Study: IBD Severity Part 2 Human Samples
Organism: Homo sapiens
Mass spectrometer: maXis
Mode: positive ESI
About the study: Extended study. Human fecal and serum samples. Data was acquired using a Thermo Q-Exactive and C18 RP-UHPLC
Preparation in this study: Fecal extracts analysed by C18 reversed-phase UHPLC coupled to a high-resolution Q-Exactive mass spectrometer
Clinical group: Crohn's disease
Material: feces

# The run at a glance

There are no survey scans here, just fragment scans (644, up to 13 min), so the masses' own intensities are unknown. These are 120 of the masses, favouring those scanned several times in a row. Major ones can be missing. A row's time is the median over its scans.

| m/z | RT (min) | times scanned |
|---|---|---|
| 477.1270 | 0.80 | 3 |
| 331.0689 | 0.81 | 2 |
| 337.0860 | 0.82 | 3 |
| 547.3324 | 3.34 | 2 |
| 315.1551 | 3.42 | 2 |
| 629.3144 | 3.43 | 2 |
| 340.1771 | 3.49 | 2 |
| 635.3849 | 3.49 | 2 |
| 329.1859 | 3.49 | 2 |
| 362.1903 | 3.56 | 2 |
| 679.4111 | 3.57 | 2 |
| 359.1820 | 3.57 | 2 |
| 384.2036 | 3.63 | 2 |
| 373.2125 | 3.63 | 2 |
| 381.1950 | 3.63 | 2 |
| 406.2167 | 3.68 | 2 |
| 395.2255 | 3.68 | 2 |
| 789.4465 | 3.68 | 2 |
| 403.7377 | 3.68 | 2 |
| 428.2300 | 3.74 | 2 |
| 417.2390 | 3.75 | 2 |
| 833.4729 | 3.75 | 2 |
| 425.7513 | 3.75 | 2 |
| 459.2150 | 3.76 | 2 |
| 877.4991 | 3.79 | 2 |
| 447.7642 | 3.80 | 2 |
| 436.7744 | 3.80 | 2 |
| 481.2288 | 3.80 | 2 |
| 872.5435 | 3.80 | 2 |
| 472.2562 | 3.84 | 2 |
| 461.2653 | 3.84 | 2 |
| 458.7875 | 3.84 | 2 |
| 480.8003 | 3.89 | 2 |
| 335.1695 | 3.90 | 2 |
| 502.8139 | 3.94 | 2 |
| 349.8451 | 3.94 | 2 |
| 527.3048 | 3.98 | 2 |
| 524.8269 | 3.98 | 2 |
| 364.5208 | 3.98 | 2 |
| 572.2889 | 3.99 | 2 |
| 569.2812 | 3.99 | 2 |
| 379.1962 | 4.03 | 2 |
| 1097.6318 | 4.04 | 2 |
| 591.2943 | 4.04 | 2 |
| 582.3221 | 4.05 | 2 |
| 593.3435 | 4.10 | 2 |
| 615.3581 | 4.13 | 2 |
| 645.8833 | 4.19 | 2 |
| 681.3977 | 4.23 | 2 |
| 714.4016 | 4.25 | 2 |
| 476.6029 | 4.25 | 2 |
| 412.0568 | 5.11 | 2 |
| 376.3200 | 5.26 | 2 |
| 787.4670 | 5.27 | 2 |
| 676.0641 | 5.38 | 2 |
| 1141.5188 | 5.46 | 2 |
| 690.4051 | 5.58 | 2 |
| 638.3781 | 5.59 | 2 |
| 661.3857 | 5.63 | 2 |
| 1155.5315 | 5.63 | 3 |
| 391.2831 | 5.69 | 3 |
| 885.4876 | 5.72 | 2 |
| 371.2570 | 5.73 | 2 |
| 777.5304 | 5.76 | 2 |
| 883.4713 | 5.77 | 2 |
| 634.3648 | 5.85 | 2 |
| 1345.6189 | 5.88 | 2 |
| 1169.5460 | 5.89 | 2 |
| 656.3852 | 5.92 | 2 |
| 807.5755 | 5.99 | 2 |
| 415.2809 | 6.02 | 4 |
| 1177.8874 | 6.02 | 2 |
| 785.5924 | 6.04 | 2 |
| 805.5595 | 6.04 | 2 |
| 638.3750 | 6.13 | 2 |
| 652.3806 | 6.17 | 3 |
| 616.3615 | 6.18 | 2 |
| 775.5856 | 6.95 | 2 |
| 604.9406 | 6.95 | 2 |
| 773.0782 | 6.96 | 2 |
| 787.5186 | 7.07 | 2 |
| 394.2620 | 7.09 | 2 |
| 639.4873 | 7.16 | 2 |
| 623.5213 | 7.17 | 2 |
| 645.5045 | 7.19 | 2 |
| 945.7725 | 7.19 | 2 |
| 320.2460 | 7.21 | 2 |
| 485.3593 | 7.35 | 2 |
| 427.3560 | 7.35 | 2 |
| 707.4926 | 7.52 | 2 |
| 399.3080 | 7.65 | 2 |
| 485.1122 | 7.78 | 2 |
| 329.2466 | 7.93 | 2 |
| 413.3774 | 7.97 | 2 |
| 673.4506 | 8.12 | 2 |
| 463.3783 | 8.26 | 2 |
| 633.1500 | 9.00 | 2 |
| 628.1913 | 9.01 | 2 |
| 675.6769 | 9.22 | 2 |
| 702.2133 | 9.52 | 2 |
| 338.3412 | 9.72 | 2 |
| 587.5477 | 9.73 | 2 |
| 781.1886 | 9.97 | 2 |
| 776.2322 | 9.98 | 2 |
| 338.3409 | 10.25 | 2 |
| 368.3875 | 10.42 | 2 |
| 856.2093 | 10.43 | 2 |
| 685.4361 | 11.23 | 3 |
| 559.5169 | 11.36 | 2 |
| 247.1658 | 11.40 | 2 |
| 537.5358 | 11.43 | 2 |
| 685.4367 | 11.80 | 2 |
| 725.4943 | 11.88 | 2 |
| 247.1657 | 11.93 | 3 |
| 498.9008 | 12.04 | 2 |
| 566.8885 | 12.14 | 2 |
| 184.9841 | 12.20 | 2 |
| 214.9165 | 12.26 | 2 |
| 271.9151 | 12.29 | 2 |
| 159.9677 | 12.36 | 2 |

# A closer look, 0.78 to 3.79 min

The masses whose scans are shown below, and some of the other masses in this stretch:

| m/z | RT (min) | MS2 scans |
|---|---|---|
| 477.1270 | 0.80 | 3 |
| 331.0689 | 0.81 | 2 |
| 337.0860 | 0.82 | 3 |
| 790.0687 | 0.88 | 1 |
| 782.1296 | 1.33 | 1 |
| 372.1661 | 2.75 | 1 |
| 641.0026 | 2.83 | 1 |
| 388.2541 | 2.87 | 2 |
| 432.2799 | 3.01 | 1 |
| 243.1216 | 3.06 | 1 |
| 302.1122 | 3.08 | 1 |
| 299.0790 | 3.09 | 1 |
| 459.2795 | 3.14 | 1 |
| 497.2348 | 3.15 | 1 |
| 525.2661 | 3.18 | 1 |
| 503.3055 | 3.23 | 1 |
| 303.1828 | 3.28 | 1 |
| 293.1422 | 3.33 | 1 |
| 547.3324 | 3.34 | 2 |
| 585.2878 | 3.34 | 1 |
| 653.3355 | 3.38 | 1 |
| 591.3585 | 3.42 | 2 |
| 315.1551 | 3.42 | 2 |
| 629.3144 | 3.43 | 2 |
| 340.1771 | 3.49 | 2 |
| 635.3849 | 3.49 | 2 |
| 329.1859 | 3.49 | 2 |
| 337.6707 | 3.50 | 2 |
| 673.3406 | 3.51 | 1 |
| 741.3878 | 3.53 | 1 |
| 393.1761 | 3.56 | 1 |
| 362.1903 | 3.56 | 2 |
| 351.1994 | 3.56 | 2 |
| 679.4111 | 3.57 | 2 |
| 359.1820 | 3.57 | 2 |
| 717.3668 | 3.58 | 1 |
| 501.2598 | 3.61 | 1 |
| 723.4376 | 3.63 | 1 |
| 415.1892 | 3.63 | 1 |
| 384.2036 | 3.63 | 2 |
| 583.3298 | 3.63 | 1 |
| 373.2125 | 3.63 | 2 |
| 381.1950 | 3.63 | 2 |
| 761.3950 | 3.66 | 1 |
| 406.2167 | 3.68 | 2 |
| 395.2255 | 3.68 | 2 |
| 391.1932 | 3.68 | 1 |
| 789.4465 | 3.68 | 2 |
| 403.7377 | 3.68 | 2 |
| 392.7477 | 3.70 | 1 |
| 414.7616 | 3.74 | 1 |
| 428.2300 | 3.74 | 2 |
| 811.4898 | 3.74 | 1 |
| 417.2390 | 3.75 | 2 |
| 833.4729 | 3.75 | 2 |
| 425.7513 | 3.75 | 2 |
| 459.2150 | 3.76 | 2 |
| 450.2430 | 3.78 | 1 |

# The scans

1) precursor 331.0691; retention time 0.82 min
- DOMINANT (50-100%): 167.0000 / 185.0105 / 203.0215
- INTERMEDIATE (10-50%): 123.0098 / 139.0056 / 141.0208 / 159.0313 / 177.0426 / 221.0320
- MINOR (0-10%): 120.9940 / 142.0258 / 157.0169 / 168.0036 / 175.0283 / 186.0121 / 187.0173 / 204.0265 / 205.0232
Likely metal adduct ion. Confidence 0.62.

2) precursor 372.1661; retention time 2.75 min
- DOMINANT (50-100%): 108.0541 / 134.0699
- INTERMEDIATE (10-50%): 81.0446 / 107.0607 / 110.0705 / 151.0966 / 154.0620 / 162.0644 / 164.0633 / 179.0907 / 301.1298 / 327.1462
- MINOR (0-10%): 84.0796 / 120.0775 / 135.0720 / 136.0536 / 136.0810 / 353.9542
Best ion formula, uncertain: C18H22N5O4+. Confidence 0.61.
Peak formulas, by exact mass:
  81.0446 C4H5N2+
  84.0796 C5H10N+
  108.0541 C5H6N3+
  110.0705 C5H8N3+
  134.0699 C7H8N3+
  151.0966 C7H11N4+
  162.0644 C8H8N3O+
  179.0907 C8H11N4O+
  301.1298 C18H15N5+•

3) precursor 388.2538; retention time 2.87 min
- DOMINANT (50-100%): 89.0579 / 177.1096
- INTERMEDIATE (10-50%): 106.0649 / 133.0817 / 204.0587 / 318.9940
Composition C16H38NO9+; not identified further. Confidence 0.96. Class: Organooxygen compounds. This scan alone may not settle the call.
Peak formulas, by exact mass:
  89.0579 C4H9O2+

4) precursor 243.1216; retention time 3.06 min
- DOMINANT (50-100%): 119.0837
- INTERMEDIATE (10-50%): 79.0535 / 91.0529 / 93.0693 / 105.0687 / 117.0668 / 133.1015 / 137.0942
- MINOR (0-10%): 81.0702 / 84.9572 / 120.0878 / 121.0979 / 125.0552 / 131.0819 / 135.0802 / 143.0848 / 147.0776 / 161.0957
Low-mass fragments fit 119.0837 C9H11+, 105.0687 C8H9+, 93.0693 C7H9+, 91.0529 C7H7+, 79.0535 C6H7+. Tentative formulas, best first: C12H19O5+, score 0.49. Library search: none.

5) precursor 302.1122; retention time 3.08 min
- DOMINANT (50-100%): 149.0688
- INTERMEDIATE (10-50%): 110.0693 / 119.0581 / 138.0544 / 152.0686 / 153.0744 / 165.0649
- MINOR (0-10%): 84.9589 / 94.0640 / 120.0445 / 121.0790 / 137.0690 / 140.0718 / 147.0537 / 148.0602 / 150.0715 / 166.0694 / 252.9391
Tentative formulas, best first: C15H16N3O4+, score 0.13. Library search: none.

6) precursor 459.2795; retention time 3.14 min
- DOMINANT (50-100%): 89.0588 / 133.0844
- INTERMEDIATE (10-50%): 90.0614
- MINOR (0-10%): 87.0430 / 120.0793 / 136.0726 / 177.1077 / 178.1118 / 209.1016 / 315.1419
[M+H]+ of C20H42O11, probably decaethylene glycol, OCCOCCOCCOCCOCCOCCOCCOCCOCCOCCO. Confidence 0.89. Class: Organooxygen compounds.
Ranked candidates for C20H42O11 [M+H]+:
  decaethylene glycol, OCCOCCOCCOCCOCCOCCOCCOCCOCCOCCO, p=0.89
  other, p=0.11
Peak formulas, by exact mass:
  87.0430 C4H7O2+
  89.0588 C4H9O2+ (piece *CCOCCO)

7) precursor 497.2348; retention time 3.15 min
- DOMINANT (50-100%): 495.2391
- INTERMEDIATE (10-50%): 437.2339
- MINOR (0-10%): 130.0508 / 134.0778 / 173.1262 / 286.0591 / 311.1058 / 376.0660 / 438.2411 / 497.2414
Comes out with scan 6, and together they fit one molecule, C20H42O11, as [M+H]+ there and [M+K]+ here. So this ion is probably C20H42KO11+.

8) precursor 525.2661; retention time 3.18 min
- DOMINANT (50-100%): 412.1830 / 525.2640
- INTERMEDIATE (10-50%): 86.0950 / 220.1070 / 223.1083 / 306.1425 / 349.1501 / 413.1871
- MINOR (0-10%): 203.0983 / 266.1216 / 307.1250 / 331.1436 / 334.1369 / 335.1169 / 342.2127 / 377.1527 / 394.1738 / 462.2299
Low-mass fragments fit 86.0950 C5H12N+. No formula scored well. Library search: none.

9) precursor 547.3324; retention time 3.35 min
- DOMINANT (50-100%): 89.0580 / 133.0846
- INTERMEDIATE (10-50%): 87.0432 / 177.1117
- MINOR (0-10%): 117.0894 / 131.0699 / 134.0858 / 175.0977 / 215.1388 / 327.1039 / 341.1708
[M+H]+ of C24H50O13, probably dodecaethylene glycol, OCCOCCOCCOCCOCCOCCOCCOCCOCCOCCOCCOCCO. Confidence 0.83. Class: Organooxygen compounds.
Ranked candidates for C24H50O13 [M+H]+:
  dodecaethylene glycol, OCCOCCOCCOCCOCCOCCOCCOCCOCCOCCOCCOCCO, p=0.83
  other, p=0.17
Peak formulas, by exact mass:
  87.0432 C4H7O2+
  89.0580 C4H9O2+ (piece *CCOCCO)
  117.0894 C6H13O2+

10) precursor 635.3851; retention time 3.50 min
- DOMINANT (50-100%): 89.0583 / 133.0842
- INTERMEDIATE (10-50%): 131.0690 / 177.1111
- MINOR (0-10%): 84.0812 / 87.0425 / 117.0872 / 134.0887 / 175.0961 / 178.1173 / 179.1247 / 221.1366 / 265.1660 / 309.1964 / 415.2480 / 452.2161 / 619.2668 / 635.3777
[M+H]+ of C28H58O15, probably HO-PEG14-OH, OCCOCCOCCOCCOCCOCCOCCOCCOCCOCCOCCOCCOCCOCCO. Confidence 0.80. Class: Organooxygen compounds.
Ranked candidates for C28H58O15 [M+H]+:
  HO-PEG14-OH, OCCOCCOCCOCCOCCOCCOCCOCCOCCOCCOCCOCCOCCOCCO, p=0.80
  other, p=0.20
Peak formulas, by exact mass:
  87.0425 C4H7O2+
  89.0583 C4H9O2+ (piece *CCOCCO)
  131.0690 C6H11O3+
  221.1366 C10H21O5+ (piece *CCOCCOCCOCCOCCO)
  635.3777 C28H59O15+ precursor

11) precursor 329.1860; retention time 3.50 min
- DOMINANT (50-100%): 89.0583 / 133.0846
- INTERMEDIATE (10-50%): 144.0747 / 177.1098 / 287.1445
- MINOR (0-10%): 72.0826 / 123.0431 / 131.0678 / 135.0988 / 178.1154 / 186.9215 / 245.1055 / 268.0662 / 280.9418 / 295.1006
Low-mass fragments fit 123.0431 C7H7O2+, 89.0583 C4H9O2+. Tentative formulas, best first: C17H30O4P+, score 0.11. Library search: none.

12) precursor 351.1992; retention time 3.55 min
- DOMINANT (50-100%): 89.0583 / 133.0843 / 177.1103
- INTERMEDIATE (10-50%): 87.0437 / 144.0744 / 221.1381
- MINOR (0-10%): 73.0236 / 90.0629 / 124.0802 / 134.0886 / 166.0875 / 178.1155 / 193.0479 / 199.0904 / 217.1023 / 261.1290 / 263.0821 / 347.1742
Low-mass fragments fit 89.0583 C4H9O2+, 87.0437 C4H7O2+. Tentative formulas, best first: C16H31O8+, score 0.21. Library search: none.

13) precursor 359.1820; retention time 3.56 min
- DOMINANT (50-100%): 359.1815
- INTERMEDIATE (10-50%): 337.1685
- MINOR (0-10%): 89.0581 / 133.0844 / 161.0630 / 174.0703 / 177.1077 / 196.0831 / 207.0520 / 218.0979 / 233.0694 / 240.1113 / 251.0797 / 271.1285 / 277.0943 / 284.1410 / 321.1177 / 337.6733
Low-mass fragments fit 89.0581 C4H9O2+. No formula scored well. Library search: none.

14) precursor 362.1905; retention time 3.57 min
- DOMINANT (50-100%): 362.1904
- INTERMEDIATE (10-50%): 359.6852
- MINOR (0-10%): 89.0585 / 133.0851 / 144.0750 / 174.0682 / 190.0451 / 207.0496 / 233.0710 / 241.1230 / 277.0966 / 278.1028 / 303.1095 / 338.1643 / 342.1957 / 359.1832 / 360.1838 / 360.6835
Low-mass fragments fit 144.0750 C5H10N3O2+, 89.0585 C4H9O2+. No formula scored well. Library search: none.

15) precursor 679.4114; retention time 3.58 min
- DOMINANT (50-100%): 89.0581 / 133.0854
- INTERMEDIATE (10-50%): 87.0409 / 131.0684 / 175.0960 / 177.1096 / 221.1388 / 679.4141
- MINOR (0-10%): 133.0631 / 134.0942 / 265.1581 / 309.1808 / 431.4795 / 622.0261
Best ion formula, uncertain: C30H63O16+. This ion alone may not settle the call. Confidence 0.57.
Peak formulas, by exact mass:
  89.0581 C4H9O2+
  131.0684 C6H11O3+
  133.0631 C9H9O+

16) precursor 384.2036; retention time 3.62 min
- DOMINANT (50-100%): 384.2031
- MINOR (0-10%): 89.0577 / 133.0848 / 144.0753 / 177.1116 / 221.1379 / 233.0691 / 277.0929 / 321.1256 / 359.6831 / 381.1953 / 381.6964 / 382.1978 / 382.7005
Low-mass fragments fit 144.0753 C5H10N3O2+. No formula scored well. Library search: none.

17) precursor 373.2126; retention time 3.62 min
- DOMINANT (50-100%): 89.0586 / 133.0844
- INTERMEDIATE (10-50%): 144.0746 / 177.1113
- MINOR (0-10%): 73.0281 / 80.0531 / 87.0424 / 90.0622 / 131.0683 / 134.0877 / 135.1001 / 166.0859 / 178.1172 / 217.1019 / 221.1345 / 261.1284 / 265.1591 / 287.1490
Probably not a sample metabolite as such: magnesium adduct ion, MgC17H35NO4S+. Confidence 0.54.

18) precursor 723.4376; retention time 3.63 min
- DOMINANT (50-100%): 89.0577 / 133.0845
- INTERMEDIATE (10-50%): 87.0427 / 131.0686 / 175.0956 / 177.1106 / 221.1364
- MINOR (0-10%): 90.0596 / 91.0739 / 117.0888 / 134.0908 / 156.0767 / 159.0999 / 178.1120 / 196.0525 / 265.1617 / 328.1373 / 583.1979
Tentatively HO-PEG16-OH, OCCOCCOCCOCCOCCOCCOCCOCCOCCOCCOCCOCCOCCOCCOCCOCCO (C32H66O17, [M+H]+). Confidence 0.69. Class: Organooxygen compounds.
Ranked candidates for C32H66O17 [M+H]+:
  HO-PEG16-OH, OCCOCCOCCOCCOCCOCCOCCOCCOCCOCCOCCOCCOCCOCCOCCOCCO, p=0.69
  other, p=0.31
Peak formulas, by exact mass:
  87.0427 C4H7O2+
  131.0686 C6H11O3+
  159.0999 C8H15O3+
  175.0956 C8H15O4+
  221.1364 C10H21O5+
  265.1617 C12H25O6+

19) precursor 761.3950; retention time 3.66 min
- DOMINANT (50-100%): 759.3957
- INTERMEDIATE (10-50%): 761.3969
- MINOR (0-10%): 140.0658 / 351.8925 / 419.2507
Elutes with scan 18, and the two masses fit one molecule, C32H66O17, as [M+H]+ there and [M+K]+ here. That would make the ion C32H66KO17+.

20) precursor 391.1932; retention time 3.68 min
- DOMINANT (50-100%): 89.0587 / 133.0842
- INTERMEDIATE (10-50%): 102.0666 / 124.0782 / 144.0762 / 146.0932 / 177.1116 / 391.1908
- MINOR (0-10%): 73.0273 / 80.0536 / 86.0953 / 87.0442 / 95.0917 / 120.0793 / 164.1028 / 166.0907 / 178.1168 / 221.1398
Low-mass fragments fit 89.0587 C4H9O2+, 86.0953 C5H12N+, 73.0273 C3H5O2+. No formula scored well. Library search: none.

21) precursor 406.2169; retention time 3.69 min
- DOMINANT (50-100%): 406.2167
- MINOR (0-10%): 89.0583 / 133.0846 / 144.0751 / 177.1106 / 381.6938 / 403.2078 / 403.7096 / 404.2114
Low-mass fragments fit 144.0751 C5H10N3O2+, 89.0583 C4H9O2+. No formula scored well. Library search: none.

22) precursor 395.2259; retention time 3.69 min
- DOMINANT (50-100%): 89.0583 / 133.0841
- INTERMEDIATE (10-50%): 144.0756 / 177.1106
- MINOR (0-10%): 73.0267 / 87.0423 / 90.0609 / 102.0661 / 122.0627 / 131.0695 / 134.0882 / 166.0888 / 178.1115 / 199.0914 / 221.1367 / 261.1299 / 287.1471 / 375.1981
Probably not a sample metabolite as such: magnesium adduct ion, MgC18H33N3O5+. Confidence 0.52.

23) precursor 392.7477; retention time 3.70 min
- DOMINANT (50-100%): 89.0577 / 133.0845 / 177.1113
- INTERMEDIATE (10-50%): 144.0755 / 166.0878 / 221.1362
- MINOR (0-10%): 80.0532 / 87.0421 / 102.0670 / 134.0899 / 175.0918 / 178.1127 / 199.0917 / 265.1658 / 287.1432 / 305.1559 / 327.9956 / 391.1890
Low-mass fragments fit 144.0755 C5H10N3O2+. No formula scored well. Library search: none.

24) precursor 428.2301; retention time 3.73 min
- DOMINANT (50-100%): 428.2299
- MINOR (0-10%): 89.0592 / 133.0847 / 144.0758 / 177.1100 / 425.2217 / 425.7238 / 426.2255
Low-mass fragments fit 89.0592 C4H9O2+. No formula scored well. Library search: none.

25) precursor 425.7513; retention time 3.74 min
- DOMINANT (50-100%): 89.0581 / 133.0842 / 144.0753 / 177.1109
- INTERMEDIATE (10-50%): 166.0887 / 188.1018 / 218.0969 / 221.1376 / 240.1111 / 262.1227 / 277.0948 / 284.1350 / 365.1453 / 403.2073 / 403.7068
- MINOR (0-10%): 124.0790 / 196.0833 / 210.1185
Low-mass fragments fit 144.0753 C5H10N3O2+, 89.0581 C4H9O2+. No formula scored well. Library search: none.

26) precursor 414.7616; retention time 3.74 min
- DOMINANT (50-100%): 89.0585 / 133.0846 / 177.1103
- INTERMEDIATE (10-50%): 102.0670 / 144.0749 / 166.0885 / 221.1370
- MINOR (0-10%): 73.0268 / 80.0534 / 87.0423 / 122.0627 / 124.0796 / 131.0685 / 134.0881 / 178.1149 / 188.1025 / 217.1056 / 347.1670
Low-mass fragments fit 144.0749 C5H10N3O2+, 89.0585 C4H9O2+. No formula scored well. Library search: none.

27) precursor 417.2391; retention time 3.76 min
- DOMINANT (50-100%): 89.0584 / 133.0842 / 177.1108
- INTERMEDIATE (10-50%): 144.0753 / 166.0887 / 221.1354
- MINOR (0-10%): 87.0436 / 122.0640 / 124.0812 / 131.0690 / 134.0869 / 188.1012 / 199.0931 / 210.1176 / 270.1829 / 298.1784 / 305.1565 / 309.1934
Probably not a sample metabolite as such: magnesium adduct ion, MgC13H37N4O9+. Confidence 0.59.

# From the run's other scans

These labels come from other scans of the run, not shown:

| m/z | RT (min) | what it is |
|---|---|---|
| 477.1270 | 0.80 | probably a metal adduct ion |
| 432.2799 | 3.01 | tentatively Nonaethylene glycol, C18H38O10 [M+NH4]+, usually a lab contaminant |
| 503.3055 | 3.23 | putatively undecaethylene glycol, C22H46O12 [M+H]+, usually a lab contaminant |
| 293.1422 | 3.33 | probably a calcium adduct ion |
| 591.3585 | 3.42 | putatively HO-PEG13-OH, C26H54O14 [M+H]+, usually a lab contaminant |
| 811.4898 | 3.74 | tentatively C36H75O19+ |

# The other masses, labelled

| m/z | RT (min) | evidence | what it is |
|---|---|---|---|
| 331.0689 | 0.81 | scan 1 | probably a metal adduct ion |
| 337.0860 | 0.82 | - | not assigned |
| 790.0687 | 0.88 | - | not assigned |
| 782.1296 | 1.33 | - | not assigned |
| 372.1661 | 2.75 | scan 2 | tentatively C18H22N5O4+ |
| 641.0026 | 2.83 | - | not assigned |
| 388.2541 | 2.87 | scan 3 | probably C16H38NO9+ |
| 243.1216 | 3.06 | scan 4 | not assigned |
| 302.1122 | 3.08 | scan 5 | not assigned |
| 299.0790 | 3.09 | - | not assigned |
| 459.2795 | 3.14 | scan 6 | likely decaethylene glycol, C20H42O11 [M+H]+, usually a lab contaminant |
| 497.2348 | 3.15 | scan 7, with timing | probably [M+K]+ of the molecule that gives 459.2795 (likely decaethylene glycol), usually a lab contaminant |
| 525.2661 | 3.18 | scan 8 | not assigned |
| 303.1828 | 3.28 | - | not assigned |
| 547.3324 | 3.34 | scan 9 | likely dodecaethylene glycol, C24H50O13 [M+H]+, usually a lab contaminant |
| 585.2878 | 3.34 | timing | probably [M+K]+ of the molecule that gives 547.3324 (likely dodecaethylene glycol), usually a lab contaminant |
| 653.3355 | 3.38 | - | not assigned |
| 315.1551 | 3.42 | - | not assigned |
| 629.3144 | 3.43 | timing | probably [M+K]+ of the molecule that gives 591.3585 (putatively HO-PEG13-OH), usually a lab contaminant |
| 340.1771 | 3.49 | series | likely an ethoxylated polymer, in a series with steps of C2H4O |
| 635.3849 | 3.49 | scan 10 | likely HO-PEG14-OH, C28H58O15 [M+H]+, usually a lab contaminant |
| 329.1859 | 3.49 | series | likely an ethoxylated polymer, in a series with steps of C2H4O |
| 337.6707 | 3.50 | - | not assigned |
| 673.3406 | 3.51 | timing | probably [M+K]+ of the molecule that gives 635.3849 (likely HO-PEG14-OH), usually a lab contaminant |
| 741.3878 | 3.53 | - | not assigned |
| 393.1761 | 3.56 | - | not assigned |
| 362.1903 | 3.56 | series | likely an ethoxylated polymer, in a series with steps of C2H4O |
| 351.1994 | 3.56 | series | likely an ethoxylated polymer, in a series with steps of C2H4O |
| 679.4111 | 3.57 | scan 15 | tentatively C30H63O16+, in a PEG-type series, so probably a contaminant |
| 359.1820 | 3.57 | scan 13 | not assigned |
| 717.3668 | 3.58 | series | likely an ethoxylated polymer, in a series with steps of C2H4O |
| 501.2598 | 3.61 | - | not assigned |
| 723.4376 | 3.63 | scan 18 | tentatively HO-PEG16-OH, C32H66O17 [M+H]+, usually a lab contaminant |
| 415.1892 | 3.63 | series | likely an ethoxylated polymer, in a series with steps of C2H4O |
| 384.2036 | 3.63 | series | likely an ethoxylated polymer, in a series with steps of C2H4O |
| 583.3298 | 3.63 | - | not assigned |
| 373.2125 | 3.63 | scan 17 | probably a magnesium adduct ion, in a PEG-type series, so probably a contaminant |
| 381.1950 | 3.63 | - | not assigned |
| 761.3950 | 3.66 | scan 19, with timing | probably [M+K]+ of the molecule that gives 723.4376 (tentatively HO-PEG16-OH), usually a lab contaminant |
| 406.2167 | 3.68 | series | likely an ethoxylated polymer, in a series with steps of C2H4O |
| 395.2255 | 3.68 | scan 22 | probably a magnesium adduct ion, in a PEG-type series, so probably a contaminant |
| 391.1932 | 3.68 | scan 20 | not assigned |
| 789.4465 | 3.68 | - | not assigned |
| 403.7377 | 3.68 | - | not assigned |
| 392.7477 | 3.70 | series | likely an ethoxylated polymer, in a series with steps of C2H4O |
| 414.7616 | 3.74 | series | likely an ethoxylated polymer, in a series with steps of C2H4O |
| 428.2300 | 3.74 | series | likely an ethoxylated polymer, in a series with steps of C2H4O |
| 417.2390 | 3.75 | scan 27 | probably a magnesium adduct ion, in a PEG-type series, so probably a contaminant |
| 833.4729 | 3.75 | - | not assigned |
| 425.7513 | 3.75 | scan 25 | not assigned |
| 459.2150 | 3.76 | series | likely an ethoxylated polymer, in a series with steps of C2H4O |
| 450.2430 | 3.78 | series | likely an ethoxylated polymer, in a series with steps of C2H4O |

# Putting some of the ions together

- At 3.14 min, 2 masses probably come from one molecule, likely decaethylene glycol (C20H42O11), usually a lab contaminant: 459.2795 [M+H]+ and 497.2348 [M+K]+.
- At 3.34 min, 2 masses probably come from one molecule, likely dodecaethylene glycol (C24H50O13), usually a lab contaminant: 547.3324 [M+H]+ and 585.2878 [M+K]+.
- At 3.42 min, 2 masses probably come from one molecule, putatively HO-PEG13-OH (C26H54O14), usually a lab contaminant: 591.3585 [M+H]+ and 629.3144 [M+K]+.
- At 3.49 min, 2 masses probably come from one molecule, likely HO-PEG14-OH (C28H58O15), usually a lab contaminant: 635.3849 [M+H]+ and 673.3406 [M+K]+.
- At 3.63 min, 2 masses probably come from one molecule, tentatively HO-PEG16-OH (C32H66O17), usually a lab contaminant: 723.4376 [M+H]+ and 761.3950 [M+K]+.